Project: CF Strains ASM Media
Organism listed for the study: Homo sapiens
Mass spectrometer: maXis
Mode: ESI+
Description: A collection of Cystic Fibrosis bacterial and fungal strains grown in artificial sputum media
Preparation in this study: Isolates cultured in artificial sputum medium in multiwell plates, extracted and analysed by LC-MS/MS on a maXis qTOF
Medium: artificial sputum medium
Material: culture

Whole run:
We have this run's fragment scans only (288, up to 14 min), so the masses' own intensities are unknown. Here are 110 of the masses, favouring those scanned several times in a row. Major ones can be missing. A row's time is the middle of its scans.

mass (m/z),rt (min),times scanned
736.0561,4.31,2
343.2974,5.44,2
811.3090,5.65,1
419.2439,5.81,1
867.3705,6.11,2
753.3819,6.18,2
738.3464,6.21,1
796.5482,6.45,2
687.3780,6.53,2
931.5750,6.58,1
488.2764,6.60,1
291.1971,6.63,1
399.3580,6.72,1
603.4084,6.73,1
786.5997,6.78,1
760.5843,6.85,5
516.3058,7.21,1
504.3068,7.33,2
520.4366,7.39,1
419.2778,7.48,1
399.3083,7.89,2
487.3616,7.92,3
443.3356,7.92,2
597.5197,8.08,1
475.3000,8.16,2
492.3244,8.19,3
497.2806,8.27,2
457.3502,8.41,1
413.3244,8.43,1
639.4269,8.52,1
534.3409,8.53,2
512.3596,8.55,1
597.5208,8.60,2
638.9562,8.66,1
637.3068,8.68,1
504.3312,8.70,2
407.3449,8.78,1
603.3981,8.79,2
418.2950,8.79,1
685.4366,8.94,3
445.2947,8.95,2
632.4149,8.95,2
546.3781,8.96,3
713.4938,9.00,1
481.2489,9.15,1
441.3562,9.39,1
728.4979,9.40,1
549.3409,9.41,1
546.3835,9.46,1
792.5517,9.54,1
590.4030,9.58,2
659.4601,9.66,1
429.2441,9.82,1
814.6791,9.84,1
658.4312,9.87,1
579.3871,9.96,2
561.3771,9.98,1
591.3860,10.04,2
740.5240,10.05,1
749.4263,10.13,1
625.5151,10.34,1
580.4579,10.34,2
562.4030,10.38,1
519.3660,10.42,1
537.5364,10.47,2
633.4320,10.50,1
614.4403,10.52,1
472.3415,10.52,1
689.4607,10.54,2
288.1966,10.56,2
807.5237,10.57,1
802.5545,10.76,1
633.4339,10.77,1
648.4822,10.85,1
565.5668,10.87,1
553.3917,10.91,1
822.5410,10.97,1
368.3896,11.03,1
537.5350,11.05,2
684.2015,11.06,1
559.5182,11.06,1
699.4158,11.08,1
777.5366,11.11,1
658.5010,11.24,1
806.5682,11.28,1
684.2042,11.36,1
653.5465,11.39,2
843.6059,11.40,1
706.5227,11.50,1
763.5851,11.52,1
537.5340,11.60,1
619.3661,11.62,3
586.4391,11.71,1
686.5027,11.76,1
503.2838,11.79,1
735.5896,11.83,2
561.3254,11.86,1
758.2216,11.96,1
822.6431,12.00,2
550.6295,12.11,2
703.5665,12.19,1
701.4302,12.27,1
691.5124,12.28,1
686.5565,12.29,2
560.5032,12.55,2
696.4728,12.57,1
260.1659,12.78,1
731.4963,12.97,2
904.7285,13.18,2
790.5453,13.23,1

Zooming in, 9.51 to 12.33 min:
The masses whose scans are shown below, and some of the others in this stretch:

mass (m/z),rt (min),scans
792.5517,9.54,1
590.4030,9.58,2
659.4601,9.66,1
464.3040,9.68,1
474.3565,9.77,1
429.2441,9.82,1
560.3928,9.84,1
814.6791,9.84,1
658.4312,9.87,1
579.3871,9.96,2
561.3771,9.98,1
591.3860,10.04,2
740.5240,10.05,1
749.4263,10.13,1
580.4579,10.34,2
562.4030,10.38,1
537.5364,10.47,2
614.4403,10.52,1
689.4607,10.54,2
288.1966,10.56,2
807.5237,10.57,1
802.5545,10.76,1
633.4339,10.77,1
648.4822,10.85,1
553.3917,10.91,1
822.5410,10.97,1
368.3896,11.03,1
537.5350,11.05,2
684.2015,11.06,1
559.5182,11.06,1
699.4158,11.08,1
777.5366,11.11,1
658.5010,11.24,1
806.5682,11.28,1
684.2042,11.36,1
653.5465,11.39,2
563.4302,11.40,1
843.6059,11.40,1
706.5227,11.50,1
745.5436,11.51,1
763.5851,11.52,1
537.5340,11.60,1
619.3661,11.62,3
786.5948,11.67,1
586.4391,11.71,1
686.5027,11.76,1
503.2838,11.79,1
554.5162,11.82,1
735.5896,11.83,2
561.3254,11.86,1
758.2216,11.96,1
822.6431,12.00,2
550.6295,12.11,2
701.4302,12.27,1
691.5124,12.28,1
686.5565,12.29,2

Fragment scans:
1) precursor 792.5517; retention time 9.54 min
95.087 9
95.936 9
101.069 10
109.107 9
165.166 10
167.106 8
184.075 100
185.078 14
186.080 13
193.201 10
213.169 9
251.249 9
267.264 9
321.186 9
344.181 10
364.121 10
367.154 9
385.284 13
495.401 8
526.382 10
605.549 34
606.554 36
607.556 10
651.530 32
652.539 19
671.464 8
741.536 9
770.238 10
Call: Best ion formula, uncertain: C45H79NO8P+. Likely class: Glycerophospholipids.
Peaks:
- m/z 671.464 C37H68O8P+ (C8H11N lost)
- m/z 652.539 C39H75NO4P+ (C6H4O4 lost)
- m/z 605.549 C39H73O4+ (C6H6NO4P lost)
- m/z 495.401 C30H55O5+
- m/z 385.284 C22H42O3P+
- m/z 344.181 C13H31NO7P+
- m/z 321.186 C22H25O2+
- m/z 184.075 C12H10NO+
- m/z 167.106 C10H15O2+
- m/z 95.087 C7H11+

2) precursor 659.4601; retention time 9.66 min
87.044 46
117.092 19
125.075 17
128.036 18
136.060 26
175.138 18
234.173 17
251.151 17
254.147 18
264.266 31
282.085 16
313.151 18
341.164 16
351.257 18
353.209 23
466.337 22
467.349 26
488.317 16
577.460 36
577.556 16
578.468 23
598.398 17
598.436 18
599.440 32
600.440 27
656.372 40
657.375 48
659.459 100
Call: Best ion formula, uncertain: C36H64N2NaO7+. This scan alone may not settle the call.
Peaks:
- m/z 659.459 precursor
- m/z 599.440 C34H60N2NaO5+ (C2H4O2 lost)
- m/z 313.151 C16H22N2NaO3+
- m/z 136.060 C4H10NO4+
- m/z 117.092 C6H13O2+
- m/z 87.044 C4H7O2+

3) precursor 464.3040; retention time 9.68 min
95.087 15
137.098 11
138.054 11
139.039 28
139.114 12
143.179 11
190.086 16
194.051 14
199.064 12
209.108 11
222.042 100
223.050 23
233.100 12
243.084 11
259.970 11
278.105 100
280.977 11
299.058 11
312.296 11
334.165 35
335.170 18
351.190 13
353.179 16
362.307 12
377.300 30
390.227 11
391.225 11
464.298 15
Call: Fragments with one fitting formula: 143.179 C10H23+. No confident formula. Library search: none.

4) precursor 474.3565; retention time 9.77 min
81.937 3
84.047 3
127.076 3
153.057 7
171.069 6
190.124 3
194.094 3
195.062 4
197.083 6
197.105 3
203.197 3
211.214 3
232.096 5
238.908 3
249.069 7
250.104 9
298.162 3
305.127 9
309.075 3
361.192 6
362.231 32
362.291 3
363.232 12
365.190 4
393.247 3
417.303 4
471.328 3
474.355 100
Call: Best ion formula, uncertain: C29H48NO4+. This scan alone may not settle the call.

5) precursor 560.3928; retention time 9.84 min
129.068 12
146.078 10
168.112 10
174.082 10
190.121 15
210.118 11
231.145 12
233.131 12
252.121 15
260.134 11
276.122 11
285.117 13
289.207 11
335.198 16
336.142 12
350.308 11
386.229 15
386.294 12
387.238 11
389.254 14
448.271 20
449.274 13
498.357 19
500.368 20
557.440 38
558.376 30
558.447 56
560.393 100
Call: Best ion formula, uncertain: C31H55NNaO6+. This scan alone may not settle the call.

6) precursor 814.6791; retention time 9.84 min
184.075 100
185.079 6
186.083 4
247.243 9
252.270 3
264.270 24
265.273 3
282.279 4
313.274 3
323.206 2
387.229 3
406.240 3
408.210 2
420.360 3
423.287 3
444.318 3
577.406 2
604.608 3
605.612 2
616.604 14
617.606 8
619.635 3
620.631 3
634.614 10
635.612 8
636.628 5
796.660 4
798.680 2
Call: Precursor loses C6H12O6 to 634.614. No confident formula. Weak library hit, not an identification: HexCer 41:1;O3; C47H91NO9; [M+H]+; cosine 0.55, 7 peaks.

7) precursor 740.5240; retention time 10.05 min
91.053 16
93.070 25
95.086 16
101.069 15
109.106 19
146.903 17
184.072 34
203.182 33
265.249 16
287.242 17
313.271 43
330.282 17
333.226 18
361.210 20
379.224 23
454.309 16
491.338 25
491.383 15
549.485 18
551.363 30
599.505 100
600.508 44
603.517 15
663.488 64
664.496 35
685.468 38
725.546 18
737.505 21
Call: Composition C41H75NO8P+; not identified further. Likely class: Glycerophospholipids.
Peaks:
- m/z 664.496 C35H71NO8P+ (C6H4 lost)
- m/z 599.505 C39H67O4+ (C2H8NO4P lost)
- m/z 549.485 C35H65O4+ (C6H10NO4P lost)
- m/z 491.383 C27H56O5P+
- m/z 454.309 C25H45NO4P+
- m/z 379.224 C18H36O6P+
- m/z 184.072 C5H15NO4P+
- m/z 95.086 C7H11+
- m/z 93.070 C7H9+
- m/z 91.053 C7H7+

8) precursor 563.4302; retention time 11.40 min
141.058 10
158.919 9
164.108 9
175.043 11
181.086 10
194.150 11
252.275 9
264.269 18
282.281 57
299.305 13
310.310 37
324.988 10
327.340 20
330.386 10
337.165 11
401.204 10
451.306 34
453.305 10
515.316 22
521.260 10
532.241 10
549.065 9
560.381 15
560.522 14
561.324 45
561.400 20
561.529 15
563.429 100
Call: Best ion formula, uncertain: C29H59N2O8+. This scan alone may not settle the call.

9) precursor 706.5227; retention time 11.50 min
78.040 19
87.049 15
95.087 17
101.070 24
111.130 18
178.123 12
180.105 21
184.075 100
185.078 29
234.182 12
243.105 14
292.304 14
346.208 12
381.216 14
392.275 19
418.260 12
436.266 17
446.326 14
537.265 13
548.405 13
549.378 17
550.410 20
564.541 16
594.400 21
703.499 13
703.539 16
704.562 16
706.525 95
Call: Fragments with one fitting formula: 101.070 C4H9N2O+, 95.087 C7H11+. No confident formula. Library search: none.

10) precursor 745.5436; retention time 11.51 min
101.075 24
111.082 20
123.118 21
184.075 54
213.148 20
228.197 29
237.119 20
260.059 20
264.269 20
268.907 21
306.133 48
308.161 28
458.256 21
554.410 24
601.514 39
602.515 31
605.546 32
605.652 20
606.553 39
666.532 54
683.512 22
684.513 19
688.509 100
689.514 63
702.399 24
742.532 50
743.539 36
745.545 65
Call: Fragments with one fitting formula: 123.118 C9H15+, 111.082 C7H11O+. No confident formula. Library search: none.

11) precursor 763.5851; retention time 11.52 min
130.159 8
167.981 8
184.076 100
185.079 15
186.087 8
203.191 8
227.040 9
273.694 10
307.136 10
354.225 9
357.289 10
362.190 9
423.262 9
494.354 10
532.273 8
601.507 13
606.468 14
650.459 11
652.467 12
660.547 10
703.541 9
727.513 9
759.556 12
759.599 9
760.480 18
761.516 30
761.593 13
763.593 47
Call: Fragments with one fitting formula: 130.159 C8H20N+. No confident formula. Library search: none.

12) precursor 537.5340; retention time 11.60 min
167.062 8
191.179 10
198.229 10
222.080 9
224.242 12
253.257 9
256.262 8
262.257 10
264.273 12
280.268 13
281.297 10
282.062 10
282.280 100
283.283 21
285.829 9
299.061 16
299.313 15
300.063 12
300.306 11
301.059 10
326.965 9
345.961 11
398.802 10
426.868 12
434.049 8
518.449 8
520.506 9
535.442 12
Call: Best ion formula, uncertain: C34H69N2O2+. Some main peaks are unassigned, so the spectrum may be mixed.

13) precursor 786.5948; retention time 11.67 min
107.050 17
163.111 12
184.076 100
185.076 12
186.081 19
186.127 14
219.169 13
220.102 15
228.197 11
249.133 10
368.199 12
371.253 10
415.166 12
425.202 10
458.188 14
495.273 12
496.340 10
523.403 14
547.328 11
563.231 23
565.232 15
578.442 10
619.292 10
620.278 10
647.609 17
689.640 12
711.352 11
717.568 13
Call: Best ion formula, uncertain: C44H85NO8P+. This scan alone may not settle the call.
Peaks:
- m/z 496.340 C24H51NO7P+
- m/z 228.197 C13H26NO2+
- m/z 186.127 C13H16N+
- m/z 184.076 C12H10NO+
- m/z 163.111 C11H15O+
- m/z 107.050 C7H7O+

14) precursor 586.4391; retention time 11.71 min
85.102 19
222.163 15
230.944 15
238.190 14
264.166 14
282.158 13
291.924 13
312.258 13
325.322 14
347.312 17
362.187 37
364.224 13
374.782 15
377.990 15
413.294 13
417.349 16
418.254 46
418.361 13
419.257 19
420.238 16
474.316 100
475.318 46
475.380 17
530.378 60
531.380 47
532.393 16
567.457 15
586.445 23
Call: Best ion formula, uncertain: C38H56N3O2+. This scan alone may not settle the call.
Peaks:
- m/z 532.393 C34H50N3O2+ (C4H6 lost)
- m/z 530.378 C34H48N3O2+ (C4H8 lost)
- m/z 413.294 C29H37N2+ (C9H19NO2 lost)
- m/z 364.224 C24H30NO2+
- m/z 362.187 C22H24N3O2+
- m/z 325.322 C20H41N2O+
- m/z 282.158 C17H20N3O+
- m/z 238.190 C13H24N3O+
- m/z 85.102 C6H13+

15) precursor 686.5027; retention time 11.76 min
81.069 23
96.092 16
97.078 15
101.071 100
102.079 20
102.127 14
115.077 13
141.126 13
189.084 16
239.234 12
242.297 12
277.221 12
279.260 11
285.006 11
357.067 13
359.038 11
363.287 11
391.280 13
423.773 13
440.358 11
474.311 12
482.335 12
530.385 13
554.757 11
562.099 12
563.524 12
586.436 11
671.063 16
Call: Fragments with one fitting formula: 102.127 C6H16N+, 101.071 C4H9N2O+. No confident formula. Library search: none.

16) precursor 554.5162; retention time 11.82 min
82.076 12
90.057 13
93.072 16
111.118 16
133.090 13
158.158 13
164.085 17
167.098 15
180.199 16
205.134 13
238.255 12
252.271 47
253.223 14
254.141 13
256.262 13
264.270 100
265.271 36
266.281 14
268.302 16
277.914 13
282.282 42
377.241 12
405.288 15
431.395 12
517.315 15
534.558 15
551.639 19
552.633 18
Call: Probably Cer 34:1;O3, C34H67NO4, as [M+H]+. Some main peaks are unassigned, so the spectrum may be mixed.

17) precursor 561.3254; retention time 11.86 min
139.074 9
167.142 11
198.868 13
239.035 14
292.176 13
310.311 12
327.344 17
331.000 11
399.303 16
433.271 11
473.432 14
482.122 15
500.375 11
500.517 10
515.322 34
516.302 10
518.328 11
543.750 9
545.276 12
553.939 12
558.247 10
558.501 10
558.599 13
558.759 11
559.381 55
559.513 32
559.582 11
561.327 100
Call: Precursor loses CH3NO to 516.302, CH2O2 to 515.322. No confident formula. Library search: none.

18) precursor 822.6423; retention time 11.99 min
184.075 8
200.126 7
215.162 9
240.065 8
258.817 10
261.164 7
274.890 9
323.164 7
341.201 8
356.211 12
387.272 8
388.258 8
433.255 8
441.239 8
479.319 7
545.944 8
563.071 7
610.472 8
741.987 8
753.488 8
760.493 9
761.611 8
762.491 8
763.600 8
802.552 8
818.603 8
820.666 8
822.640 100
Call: Lipid: PC O-40:5 (C48H88NO7P, [M+H]+).
Peaks:
- m/z 822.640 precursor
- m/z 763.600 C46H84O6P+ (C2H5NO lost)
- m/z 388.258 C20H39NO4P+
- m/z 184.075 C12H10NO+

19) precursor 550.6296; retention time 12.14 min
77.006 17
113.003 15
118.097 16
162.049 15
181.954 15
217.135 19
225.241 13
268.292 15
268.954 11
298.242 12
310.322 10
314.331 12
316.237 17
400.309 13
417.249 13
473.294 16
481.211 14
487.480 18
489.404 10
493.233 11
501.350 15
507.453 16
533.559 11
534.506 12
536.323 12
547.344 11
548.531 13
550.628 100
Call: Best ion formula, uncertain: C38H80N+. This scan alone may not settle the call. Some main peaks are unassigned, so the spectrum may be mixed.

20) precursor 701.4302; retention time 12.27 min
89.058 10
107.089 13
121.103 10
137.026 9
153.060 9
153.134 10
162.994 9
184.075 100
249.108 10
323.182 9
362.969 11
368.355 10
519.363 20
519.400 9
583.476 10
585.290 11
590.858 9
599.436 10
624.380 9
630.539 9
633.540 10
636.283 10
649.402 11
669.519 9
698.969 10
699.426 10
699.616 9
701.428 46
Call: Ranked ion formulas (unconfirmed): C43H59ClFN4O+ 0.15. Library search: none.

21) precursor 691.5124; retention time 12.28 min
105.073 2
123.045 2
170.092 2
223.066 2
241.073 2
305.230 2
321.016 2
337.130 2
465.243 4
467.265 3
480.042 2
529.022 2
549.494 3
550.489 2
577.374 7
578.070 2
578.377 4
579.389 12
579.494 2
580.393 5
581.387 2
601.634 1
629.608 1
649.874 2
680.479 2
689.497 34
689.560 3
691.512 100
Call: Best ion formula, uncertain: C39H72NaO8+. This ion alone may not settle the call.

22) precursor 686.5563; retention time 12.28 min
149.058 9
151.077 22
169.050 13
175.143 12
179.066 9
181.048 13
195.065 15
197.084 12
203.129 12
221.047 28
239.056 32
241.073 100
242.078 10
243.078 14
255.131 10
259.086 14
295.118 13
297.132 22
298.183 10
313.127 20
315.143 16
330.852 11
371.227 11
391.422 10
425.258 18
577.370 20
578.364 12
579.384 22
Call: Best ion formula, uncertain: C39H76NO8+.

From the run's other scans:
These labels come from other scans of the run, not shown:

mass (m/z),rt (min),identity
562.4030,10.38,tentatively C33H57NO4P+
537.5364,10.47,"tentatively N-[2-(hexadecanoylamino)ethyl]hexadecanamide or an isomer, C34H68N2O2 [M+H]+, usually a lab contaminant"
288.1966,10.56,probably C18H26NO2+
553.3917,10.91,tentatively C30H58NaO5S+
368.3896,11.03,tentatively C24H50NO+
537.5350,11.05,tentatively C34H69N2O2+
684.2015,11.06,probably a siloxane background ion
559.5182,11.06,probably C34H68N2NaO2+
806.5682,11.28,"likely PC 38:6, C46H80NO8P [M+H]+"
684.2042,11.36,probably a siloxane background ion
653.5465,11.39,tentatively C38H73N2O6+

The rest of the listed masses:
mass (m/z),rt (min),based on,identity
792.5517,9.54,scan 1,tentatively C45H79NO8P+
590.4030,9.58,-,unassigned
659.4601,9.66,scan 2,tentatively C36H64N2NaO7+
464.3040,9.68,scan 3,unassigned
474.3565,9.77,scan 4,tentatively C29H48NO4+
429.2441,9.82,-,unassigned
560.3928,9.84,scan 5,tentatively C31H55NNaO6+
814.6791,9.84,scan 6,unassigned
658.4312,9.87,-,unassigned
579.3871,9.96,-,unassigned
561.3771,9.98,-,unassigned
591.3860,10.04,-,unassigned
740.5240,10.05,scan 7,C41H75NO8P+
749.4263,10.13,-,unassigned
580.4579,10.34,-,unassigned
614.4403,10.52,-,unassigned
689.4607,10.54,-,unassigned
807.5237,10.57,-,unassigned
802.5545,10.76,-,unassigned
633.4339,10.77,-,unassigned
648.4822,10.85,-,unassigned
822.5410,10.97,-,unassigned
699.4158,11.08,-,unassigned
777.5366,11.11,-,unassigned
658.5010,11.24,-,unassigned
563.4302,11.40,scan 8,tentatively C29H59N2O8+
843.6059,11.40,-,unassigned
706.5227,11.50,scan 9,unassigned
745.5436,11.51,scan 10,unassigned
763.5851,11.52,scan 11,unassigned
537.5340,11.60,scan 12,tentatively C34H69N2O2+ (the spectrum may be mixed)
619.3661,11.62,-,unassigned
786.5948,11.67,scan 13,tentatively C44H85NO8P+
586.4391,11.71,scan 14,tentatively C38H56N3O2+
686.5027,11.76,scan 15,unassigned
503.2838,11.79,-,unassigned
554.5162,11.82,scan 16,"likely Cer 34:1;O3, C34H67NO4 [M+H]+ (the spectrum may be mixed)"
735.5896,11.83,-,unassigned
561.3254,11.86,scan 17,unassigned
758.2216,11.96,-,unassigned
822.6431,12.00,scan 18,"PC O-40:5, C48H88NO7P [M+H]+"
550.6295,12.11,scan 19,tentatively C38H80N+ (the spectrum may be mixed)
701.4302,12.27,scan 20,unassigned
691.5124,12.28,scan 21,tentatively C39H72NaO8+
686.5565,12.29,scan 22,tentatively C39H76NO8+